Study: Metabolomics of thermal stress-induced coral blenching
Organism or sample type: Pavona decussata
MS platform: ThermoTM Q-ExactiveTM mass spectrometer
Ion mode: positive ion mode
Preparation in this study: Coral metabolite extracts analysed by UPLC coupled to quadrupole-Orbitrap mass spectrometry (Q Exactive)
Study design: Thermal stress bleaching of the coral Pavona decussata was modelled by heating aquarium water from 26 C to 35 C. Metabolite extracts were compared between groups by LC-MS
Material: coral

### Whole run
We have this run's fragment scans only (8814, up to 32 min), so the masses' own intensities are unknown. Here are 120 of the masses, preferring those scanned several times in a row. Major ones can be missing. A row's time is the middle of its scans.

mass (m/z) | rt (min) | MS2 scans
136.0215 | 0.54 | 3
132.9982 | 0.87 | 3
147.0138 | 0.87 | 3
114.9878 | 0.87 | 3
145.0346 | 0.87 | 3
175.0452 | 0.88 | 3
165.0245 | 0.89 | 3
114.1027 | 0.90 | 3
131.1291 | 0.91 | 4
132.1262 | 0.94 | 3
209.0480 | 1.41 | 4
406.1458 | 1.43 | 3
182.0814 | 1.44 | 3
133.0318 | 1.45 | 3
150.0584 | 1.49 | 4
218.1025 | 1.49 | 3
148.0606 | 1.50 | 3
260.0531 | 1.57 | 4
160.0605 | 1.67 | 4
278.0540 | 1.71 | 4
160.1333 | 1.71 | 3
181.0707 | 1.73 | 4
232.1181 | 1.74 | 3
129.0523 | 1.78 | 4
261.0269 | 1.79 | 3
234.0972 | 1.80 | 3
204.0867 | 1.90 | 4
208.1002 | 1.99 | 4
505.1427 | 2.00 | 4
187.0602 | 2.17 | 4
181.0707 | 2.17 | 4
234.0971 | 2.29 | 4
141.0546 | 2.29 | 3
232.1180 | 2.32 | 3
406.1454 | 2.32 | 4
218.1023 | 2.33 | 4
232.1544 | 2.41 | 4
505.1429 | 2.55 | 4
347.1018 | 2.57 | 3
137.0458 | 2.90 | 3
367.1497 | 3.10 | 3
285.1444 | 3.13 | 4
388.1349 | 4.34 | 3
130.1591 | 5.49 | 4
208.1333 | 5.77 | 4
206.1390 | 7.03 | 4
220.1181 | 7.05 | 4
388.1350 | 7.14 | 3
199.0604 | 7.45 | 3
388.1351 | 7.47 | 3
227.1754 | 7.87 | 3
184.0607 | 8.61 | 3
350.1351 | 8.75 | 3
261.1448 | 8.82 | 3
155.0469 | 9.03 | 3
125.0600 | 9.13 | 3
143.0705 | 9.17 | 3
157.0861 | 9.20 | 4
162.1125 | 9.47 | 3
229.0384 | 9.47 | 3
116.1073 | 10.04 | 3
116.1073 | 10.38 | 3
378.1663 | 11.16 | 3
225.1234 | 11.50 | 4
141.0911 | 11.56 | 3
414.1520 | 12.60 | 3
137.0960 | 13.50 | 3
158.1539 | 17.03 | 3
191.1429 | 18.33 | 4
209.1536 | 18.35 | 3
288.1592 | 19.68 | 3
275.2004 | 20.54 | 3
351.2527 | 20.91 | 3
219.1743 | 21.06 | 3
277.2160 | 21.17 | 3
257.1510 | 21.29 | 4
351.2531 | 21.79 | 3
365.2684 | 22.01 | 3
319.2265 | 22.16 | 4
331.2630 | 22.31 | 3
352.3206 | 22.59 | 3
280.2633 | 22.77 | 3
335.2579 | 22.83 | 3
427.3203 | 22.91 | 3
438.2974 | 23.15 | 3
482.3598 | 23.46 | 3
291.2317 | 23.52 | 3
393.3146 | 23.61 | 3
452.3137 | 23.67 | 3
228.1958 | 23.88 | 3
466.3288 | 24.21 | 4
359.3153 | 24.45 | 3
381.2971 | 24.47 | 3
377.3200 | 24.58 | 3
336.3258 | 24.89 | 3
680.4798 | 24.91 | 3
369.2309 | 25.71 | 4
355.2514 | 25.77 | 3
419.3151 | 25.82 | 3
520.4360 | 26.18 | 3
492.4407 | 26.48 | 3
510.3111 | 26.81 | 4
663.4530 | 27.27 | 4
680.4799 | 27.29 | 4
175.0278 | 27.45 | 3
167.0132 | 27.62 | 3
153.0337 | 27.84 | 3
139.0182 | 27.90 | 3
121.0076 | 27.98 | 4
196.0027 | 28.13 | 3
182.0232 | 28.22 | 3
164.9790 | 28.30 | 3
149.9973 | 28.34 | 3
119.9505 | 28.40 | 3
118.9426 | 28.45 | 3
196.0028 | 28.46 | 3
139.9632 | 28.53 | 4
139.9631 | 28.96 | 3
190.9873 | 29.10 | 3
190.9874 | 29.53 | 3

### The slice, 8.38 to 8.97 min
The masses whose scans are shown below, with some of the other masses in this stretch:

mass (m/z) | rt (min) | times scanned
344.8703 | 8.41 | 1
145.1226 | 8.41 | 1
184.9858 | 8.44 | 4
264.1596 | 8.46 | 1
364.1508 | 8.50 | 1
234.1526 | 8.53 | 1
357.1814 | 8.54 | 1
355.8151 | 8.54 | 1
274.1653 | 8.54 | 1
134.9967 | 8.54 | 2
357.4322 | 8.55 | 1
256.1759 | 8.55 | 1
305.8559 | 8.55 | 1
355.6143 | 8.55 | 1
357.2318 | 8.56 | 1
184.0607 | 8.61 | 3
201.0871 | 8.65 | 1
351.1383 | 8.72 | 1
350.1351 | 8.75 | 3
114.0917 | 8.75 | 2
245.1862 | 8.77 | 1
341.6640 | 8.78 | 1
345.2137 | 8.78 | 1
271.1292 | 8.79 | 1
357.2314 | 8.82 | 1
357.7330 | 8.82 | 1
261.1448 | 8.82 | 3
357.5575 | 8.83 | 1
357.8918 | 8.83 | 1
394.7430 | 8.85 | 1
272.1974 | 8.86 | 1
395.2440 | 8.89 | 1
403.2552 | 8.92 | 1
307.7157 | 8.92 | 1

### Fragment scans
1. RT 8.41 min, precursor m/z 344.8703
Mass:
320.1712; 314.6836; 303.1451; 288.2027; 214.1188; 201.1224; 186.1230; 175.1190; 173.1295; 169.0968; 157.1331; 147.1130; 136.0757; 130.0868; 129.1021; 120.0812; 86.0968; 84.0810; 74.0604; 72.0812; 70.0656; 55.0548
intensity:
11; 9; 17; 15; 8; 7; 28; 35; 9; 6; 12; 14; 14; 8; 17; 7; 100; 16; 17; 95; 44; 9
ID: By mass alone: 136.0757 C8H10NO+, 130.0868 C6H12NO2+, 120.0812 C8H10N+, 86.0968 C5H12N+, 84.0810 C5H10N+, 74.0604 C3H8NO+, 72.0812 C4H10N+, 70.0656 C4H8N+, 55.0548 C4H7+.

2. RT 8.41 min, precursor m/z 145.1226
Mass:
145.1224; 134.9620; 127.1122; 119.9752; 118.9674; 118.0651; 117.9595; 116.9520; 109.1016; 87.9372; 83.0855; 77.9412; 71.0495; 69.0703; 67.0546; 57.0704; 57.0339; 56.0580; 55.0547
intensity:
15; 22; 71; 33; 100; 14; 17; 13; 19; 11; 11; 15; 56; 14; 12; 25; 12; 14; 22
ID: Likely formula C8H16O2 ([M+H]+, ion C8H17O2+). Confidence 0.81.
Peak assignments: 55.0547 C4H7+ (loss of C4H10O2) | 57.0339 C3H5O+ (loss of C5H12O) | 57.0704 C4H9+ (loss of C4H8O2) | 67.0546 C5H7+ | 69.0703 C5H9+ (loss of C3H8O2) | 71.0495 C4H7O+ (loss of C4H10O) | 83.0855 C6H11+ (loss of C2H6O2) | 109.1016 C8H13+ (loss of 2 H2O) | 127.1122 C8H15O+ (loss of H2O) | 145.1224 C8H17O2+ precursor
Structure candidates for C8H16O2 [M+H]+, most likely first: 5-Hydroxy-4-octanone, CCCC(=O)C(O)CCC: 0.22 | 2-methyl-5-propan-2-yloxolan-3-ol, CC(C)C1CC(O)C(C)O1: 0.08 | 4-hydroxy-3,5-dimethylhexan-2-one, CC(=O)C(C)C(O)C(C)C: 0.05 | 3-hydroxy-2,2,4-trimethylpentanal, CC(C)C(O)C(C)(C)C=O: 0.03 | none of these: 0.62

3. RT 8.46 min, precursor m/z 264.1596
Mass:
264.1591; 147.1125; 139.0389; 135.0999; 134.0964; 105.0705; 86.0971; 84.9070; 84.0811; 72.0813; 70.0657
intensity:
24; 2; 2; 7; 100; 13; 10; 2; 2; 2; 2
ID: Tentative composition C15H22NO3+. Confidence 0.76.
Peak assignments: 86.0971 C5H12N+ | 105.0705 C8H9+ | 134.0964 C9H12N+ | 264.1591 C15H22NO3+ precursor

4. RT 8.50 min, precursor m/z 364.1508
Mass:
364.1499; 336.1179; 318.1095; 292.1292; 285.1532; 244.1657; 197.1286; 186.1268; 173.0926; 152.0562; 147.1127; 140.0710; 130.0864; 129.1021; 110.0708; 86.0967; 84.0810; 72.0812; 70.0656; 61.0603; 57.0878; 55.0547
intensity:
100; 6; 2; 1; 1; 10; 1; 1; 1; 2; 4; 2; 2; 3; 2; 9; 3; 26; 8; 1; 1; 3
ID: Ranked ion formulas (unconfirmed): C17H22N3O6+, score 0.16. By mass alone: 147.1127 C6H15N2O2+, 140.0710 C7H10NO2+, 130.0864 C6H12NO2+, 129.1021 C6H13N2O+, 86.0967 C5H12N+, 84.0810 C5H10N+, 72.0812 C4H10N+, 70.0656 C4H8N+, 55.0547 C4H7+.

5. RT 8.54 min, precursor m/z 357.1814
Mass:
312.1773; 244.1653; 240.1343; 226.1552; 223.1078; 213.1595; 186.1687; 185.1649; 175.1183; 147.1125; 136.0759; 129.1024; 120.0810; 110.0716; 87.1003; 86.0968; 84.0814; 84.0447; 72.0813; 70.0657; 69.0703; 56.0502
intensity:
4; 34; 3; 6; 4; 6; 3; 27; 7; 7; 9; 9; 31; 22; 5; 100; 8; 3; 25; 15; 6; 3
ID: By mass alone: 147.1125 C6H15N2O2+, 136.0759 C8H10NO+, 129.1024 C6H13N2O+, 120.0810 C8H10N+, 110.0716 C5H8N3+, 86.0968 C5H12N+, 84.0814 C5H10N+, 72.0813 C4H10N+, 70.0657 C4H8N+, 69.0703 C5H9+.

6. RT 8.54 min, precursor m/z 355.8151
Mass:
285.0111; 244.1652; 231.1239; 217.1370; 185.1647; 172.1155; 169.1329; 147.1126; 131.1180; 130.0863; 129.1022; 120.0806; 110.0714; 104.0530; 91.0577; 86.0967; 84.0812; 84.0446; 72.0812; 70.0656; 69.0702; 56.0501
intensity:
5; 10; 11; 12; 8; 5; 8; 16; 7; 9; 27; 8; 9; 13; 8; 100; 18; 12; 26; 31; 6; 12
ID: By mass alone: 147.1126 C6H15N2O2+, 131.1180 C6H15N2O+, 130.0863 C6H12NO2+, 129.1022 C6H13N2O+, 120.0806 C8H10N+, 110.0714 C5H8N3+, 86.0967 C5H12N+, 84.0812 C5H10N+, 84.0446 C4H6NO+, 72.0812 C4H10N+, 70.0656 C4H8N+, 69.0702 C5H9+, 56.0501 C3H6N+.

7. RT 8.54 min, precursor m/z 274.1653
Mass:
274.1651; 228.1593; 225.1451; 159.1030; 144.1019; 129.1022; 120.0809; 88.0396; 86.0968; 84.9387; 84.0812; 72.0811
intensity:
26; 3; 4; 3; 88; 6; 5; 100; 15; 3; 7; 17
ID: Tentative composition C13H24NO5+. Confidence 0.50.
Peak assignments: 72.0811 C4H10N+ | 84.0812 C5H10N+ | 86.0968 C5H12N+ | 88.0396 C3H6NO2+ | 120.0809 C8H10N+ | 144.1019 C7H14NO2+ | 274.1651 C13H24NO5+ precursor

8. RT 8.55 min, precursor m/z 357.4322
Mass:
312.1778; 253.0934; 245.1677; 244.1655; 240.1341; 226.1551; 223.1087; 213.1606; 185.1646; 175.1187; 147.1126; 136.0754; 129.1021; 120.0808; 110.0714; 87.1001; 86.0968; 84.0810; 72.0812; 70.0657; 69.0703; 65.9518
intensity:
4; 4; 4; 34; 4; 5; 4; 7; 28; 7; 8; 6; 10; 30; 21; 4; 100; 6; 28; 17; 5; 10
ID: By mass alone: 147.1126 C6H15N2O2+, 120.0808 C8H10N+, 110.0714 C5H8N3+, 86.0968 C5H12N+, 84.0810 C5H10N+, 72.0812 C4H10N+, 70.0657 C4H8N+.

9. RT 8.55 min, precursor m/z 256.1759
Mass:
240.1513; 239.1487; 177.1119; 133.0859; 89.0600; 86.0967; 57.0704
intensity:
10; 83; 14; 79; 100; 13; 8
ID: Best structure, with high confidence: pentaethylene glycol, OCCOCCOCCOCCOCCO (C10H22O6, [M+NH4]+). Confidence 0.90. Likely class: Organooxygen compounds.
Peak assignments: 57.0704 C4H9+ | 89.0600 C4H9O2+ (piece *CCOCCO) | 133.0859 C6H13O3+ (piece *CCOCCOCCO) | 177.1119 C8H17O4+ (piece *CCOCCOCCOCCO) | 239.1487 C10H23O6+ (loss of NH3)
Structure candidates for C10H22O6 [M+NH4]+, most likely first: pentaethylene glycol, OCCOCCOCCOCCOCCO: 0.90 | none of these: 0.10

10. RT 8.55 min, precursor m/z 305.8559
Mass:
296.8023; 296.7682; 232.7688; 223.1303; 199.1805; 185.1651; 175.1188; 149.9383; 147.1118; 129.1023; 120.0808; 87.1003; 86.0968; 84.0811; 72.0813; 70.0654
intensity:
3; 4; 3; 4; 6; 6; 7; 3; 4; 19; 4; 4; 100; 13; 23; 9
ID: By mass alone: 86.0968 C5H12N+, 84.0811 C5H10N+, 72.0813 C4H10N+, 70.0654 C4H8N+.

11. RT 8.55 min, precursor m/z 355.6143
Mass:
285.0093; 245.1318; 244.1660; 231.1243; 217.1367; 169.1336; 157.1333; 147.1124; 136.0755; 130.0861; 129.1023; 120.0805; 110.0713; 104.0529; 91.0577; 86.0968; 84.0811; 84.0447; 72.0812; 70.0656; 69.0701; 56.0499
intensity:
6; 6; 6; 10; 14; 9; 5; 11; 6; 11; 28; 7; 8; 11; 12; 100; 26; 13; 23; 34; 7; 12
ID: By mass alone: 129.1023 C6H13N2O+, 120.0805 C8H10N+, 110.0713 C5H8N3+, 86.0968 C5H12N+, 84.0811 C5H10N+, 84.0447 C4H6NO+, 72.0812 C4H10N+, 70.0656 C4H8N+, 69.0701 C5H9+, 56.0499 C3H6N+.

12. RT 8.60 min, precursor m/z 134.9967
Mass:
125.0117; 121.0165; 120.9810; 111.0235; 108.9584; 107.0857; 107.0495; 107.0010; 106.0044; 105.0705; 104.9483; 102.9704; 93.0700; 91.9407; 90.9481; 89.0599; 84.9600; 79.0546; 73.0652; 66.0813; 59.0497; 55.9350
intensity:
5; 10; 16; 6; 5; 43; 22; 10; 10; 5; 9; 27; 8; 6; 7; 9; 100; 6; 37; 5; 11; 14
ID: Likely metal adduct ion. Confidence 0.83.

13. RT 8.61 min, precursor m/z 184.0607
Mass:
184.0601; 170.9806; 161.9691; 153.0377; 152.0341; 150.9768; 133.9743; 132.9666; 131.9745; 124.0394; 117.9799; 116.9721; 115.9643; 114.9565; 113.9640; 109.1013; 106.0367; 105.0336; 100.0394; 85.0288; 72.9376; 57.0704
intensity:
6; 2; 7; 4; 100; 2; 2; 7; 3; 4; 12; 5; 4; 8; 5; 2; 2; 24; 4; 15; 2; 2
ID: Likely formula C8H9NO4 ([M+H]+, ion C8H10NO4+). Confidence 0.71.
Peak assignments: 85.0288 C4H5O2+ (loss of C4H5NO2) | 105.0336 C7H5O+ (loss of CH5NO3) | 124.0394 C6H6NO2+ (loss of C2H4O2) | 152.0341 C7H6NO3+ (loss of CH4O) | 184.0601 C8H10NO4+ precursor

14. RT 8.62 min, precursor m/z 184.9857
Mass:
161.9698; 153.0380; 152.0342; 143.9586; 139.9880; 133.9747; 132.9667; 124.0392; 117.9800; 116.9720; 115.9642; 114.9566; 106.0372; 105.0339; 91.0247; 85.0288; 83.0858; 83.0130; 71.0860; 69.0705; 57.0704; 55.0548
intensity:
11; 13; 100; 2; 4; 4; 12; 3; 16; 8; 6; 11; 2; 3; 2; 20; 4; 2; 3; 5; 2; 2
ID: Likely inorganic or metal-containing ion. This scan alone may not settle the call. Confidence 0.78.

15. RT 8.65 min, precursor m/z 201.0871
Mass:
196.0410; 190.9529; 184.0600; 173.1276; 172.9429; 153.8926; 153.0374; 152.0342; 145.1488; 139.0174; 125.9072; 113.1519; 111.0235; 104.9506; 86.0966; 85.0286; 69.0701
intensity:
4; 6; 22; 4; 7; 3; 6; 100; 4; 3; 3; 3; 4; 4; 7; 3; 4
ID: Elutes with scan 13, and together they fit one molecule, C8H9NO4, as [M+H]+ there and [M+NH4]+ here. So this ion is probably C8H13N2O4+.
Peak assignments: 69.0701 C5H9+ | 86.0966 C5H12N+ | 152.0342 C7H6NO3+ | 184.0600 C8H10NO4+ (loss of NH3)

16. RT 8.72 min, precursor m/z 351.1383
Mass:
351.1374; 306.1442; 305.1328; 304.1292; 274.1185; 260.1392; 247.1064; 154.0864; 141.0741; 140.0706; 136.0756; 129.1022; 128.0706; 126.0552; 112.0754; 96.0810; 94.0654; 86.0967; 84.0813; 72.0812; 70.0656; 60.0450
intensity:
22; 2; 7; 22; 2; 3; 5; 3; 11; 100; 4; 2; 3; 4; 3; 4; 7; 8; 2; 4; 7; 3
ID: Ranked ion formulas (unconfirmed): C17H23N2O4S+, score 0.13. By mass alone: 140.0706 C7H10NO2+, 94.0654 C6H8N+, 86.0967 C5H12N+, 70.0656 C4H8N+.

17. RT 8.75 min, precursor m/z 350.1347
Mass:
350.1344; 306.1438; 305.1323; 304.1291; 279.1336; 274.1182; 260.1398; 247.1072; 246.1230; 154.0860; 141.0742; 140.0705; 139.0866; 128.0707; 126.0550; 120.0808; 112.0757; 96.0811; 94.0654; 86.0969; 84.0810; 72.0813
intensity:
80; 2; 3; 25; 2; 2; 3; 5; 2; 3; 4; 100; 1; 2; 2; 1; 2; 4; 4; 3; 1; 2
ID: Precursor loses CH2O2 to 304.1291. By mass alone: 140.0705 C7H10NO2+.

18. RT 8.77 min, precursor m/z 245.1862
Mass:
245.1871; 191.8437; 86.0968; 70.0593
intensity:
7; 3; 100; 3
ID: Likely formula C12H24N2O3 ([M+H]+, ion C12H25N2O3+). Confidence 0.77. Likely class: Carboxylic acids and derivatives.
Peak assignments: 86.0968 C5H12N+ | 245.1871 C12H25N2O3+ precursor

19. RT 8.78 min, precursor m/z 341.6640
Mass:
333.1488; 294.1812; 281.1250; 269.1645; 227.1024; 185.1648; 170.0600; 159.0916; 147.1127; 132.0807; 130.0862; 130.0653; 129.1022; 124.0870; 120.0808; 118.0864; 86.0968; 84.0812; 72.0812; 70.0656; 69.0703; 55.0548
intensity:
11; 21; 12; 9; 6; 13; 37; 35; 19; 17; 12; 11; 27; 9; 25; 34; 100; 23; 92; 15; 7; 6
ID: By mass alone: 132.0807 C9H10N+, 130.0862 C6H12NO2+, 130.0653 C9H8N+, 129.1022 C6H13N2O+, 124.0870 C6H10N3+, 120.0808 C8H10N+, 118.0864 C5H12NO2+, 86.0968 C5H12N+, 84.0812 C5H10N+, 72.0812 C4H10N+, 70.0656 C4H8N+, 69.0703 C5H9+, 55.0548 C4H7+.

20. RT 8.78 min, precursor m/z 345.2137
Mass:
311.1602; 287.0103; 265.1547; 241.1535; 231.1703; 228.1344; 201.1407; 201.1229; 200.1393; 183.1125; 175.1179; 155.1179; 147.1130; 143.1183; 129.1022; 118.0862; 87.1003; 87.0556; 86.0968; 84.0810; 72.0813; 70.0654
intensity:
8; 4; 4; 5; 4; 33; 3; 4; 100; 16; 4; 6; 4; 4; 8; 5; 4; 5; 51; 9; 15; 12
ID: [M+H]+ of C15H28N4O5; a weak lead is Asn-Ile-Val, CCC(C)C(NC(=O)C(N)CC(N)=O)C(=O)NC(C(=O)O)C(C)C or something close to it. Confidence 0.52.
Peak assignments: 70.0654 C4H8N+ | 72.0813 C4H10N+ | 84.0810 C5H10N+ | 86.0968 C5H12N+ | 87.0556 C3H7N2O+ | 118.0862 C5H12NO2+ | 129.1022 C6H13N2O+ | 147.1130 C6H15N2O2+ | 155.1179 C8H15N2O+ | 183.1125 C9H15N2O2+ | 200.1393 C9H18N3O2+ | 201.1229 C9H17N2O3+ | 228.1344 C10H18N3O3+ | 265.1547 C14H21N2O3+
Structure candidates for C15H28N4O5 [M+H]+, most likely first: Asn-Ile-Val, CCC(C)C(NC(=O)C(N)CC(N)=O)C(=O)NC(C(=O)O)C(C)C: 0.29 | Asn-Leu-Val, CC(C)CC(NC(=O)C(N)CC(N)=O)C(=O)NC(C(=O)O)C(C)C: 0.07 | none of these: 0.64

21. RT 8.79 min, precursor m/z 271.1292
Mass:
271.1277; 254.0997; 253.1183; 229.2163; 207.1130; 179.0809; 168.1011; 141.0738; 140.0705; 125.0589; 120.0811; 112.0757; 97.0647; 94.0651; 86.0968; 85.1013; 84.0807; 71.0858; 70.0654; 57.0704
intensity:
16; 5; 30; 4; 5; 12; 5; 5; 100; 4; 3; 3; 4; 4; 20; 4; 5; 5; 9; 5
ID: Likely formula C12H18N2O5 ([M+H]+, ion C12H19N2O5+). Confidence 0.79.
Peak assignments: 57.0704 C4H9+ | 70.0654 C4H8N+ | 71.0858 C5H11+ | 84.0807 C5H10N+ | 86.0968 C5H12N+ | 140.0705 C7H10NO2+ | 179.0809 C9H11N2O2+ (loss of C3H8O3) | 207.1130 C11H15N2O2+ (loss of CH2O2 + H2O) | 253.1183 C12H17N2O4+ (loss of H2O) | 271.1277 C12H19N2O5+ precursor

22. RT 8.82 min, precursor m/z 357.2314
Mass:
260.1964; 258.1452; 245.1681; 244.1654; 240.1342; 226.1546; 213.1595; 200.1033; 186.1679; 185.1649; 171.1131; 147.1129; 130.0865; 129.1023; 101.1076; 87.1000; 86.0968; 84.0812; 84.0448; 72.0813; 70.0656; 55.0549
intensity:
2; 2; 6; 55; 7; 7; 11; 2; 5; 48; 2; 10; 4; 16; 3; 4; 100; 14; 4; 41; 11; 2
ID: By mass alone: 147.1129 C6H15N2O2+, 129.1023 C6H13N2O+, 86.0968 C5H12N+, 84.0812 C5H10N+, 72.0813 C4H10N+, 70.0656 C4H8N+.

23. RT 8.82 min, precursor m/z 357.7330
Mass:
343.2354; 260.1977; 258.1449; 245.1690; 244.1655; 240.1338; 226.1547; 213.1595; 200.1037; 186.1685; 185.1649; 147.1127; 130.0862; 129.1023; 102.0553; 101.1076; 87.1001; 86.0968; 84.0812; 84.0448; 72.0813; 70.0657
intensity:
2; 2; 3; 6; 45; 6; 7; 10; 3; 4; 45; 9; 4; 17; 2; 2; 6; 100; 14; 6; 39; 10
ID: By mass alone: 147.1127 C6H15N2O2+, 129.1023 C6H13N2O+, 86.0968 C5H12N+, 84.0812 C5H10N+, 84.0448 C4H6NO+, 72.0813 C4H10N+, 70.0657 C4H8N+.

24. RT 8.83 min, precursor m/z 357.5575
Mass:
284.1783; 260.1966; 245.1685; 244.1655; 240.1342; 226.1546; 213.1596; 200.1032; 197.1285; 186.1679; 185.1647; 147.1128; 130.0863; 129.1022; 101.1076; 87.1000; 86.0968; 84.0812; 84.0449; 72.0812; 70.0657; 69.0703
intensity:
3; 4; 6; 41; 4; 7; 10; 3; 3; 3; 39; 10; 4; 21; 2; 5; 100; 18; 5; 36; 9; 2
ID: By mass alone: 147.1128 C6H15N2O2+, 129.1022 C6H13N2O+, 86.0968 C5H12N+, 84.0812 C5H10N+, 84.0449 C4H6NO+, 72.0812 C4H10N+, 70.0657 C4H8N+.

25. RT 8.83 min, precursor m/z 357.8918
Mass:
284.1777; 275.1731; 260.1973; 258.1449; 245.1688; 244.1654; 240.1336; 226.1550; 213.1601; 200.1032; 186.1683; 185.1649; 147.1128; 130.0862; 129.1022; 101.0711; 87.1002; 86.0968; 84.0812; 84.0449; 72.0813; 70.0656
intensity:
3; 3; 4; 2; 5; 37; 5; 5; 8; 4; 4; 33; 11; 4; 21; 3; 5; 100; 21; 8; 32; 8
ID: By mass alone: 147.1128 C6H15N2O2+, 129.1022 C6H13N2O+, 86.0968 C5H12N+, 84.0812 C5H10N+, 84.0449 C4H6NO+, 72.0813 C4H10N+, 70.0656 C4H8N+.

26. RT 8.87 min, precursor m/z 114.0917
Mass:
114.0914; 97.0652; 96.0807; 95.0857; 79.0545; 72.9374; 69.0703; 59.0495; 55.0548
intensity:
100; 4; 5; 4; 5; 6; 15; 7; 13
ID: Ion formula C6H12NO+; adduct and structure open. Confidence 1.00.
Peak assignments: 55.0548 C4H7+ (loss of C2H5NO) | 59.0495 C3H7O+ (loss of C3H5N) | 69.0703 C5H9+ (loss of CH3NO) | 79.0545 C6H7+ (loss of H2O + NH3) | 96.0807 C6H10N+ (loss of H2O) | 97.0652 C6H9O+ (loss of NH3) | 114.0914 C6H12NO+ precursor

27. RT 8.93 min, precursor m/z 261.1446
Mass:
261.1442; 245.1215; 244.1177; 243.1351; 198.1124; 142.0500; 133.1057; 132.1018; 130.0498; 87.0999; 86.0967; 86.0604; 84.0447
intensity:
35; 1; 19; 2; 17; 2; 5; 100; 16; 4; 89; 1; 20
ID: C11H20N2O5, seen as [M+H]+. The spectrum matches gamma-Glutamylleucine, CC(C)CC(NC(=O)CCC(N)C(=O)O)C(=O)O (MSI level 2). Stereochemistry is not determined.
Peak assignments: 84.0447 C4H6NO+ | 86.0604 C4H8NO+ | 86.0967 C5H12N+ | 130.0498 C5H8NO3+ | 132.1018 C6H14NO2+ | 142.0500 C6H8NO3+ | 198.1124 C10H16NO3+ (loss of CH5NO2) | 243.1351 C11H19N2O4+ (loss of H2O) | 244.1177 C11H18NO5+ (loss of NH3) | 261.1442 C11H21N2O5+ precursor

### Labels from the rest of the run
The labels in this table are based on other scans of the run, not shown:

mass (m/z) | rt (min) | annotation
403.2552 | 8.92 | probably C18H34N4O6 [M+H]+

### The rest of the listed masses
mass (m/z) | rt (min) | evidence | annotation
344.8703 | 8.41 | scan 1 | not assigned
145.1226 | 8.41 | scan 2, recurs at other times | probably C8H16O2 [M+H]+ (perhaps background, or a peak's tail)
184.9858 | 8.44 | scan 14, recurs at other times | probably an inorganic or metal-containing ion (perhaps background, or a peak's tail)
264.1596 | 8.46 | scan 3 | tentatively C15H22NO3+
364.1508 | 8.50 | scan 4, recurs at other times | not assigned (perhaps background, or a peak's tail)
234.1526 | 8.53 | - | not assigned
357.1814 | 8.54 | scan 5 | not assigned
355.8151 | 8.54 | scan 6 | not assigned
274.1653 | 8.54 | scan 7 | tentatively C13H24NO5+
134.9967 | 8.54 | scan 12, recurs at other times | probably a metal adduct ion (perhaps background, or a peak's tail)
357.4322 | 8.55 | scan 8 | not assigned
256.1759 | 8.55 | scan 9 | pentaethylene glycol, C10H22O6 [M+NH4]+, usually a lab contaminant
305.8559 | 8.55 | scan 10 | not assigned
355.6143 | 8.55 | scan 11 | not assigned
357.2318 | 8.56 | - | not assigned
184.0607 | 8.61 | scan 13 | probably C8H9NO4 [M+H]+
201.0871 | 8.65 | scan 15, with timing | probably [M+NH4]+ of the molecule that gives 184.0607 (C8H9NO4)
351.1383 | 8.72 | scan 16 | not assigned
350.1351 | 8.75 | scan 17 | not assigned
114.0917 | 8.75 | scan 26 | C6H12NO+
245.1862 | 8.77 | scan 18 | probably C12H24N2O3 [M+H]+
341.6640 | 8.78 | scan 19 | not assigned
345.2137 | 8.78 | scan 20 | tentatively Asn-Ile-Val or an isomer, C15H28N4O5 [M+H]+
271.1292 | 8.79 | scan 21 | probably C12H18N2O5 [M+H]+
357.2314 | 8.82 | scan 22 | not assigned
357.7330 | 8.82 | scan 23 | not assigned
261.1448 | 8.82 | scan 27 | putatively gamma-Glutamylleucine or an isomer, C11H20N2O5 [M+H]+
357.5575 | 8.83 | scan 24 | not assigned
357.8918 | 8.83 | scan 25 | not assigned
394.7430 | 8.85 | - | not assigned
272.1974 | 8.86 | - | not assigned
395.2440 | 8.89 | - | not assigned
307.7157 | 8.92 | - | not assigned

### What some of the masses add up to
- At 8.61 min, 2 masses probably come from one molecule, C8H9NO4: 184.0607 [M+H]+ and 201.0871 [M+NH4]+.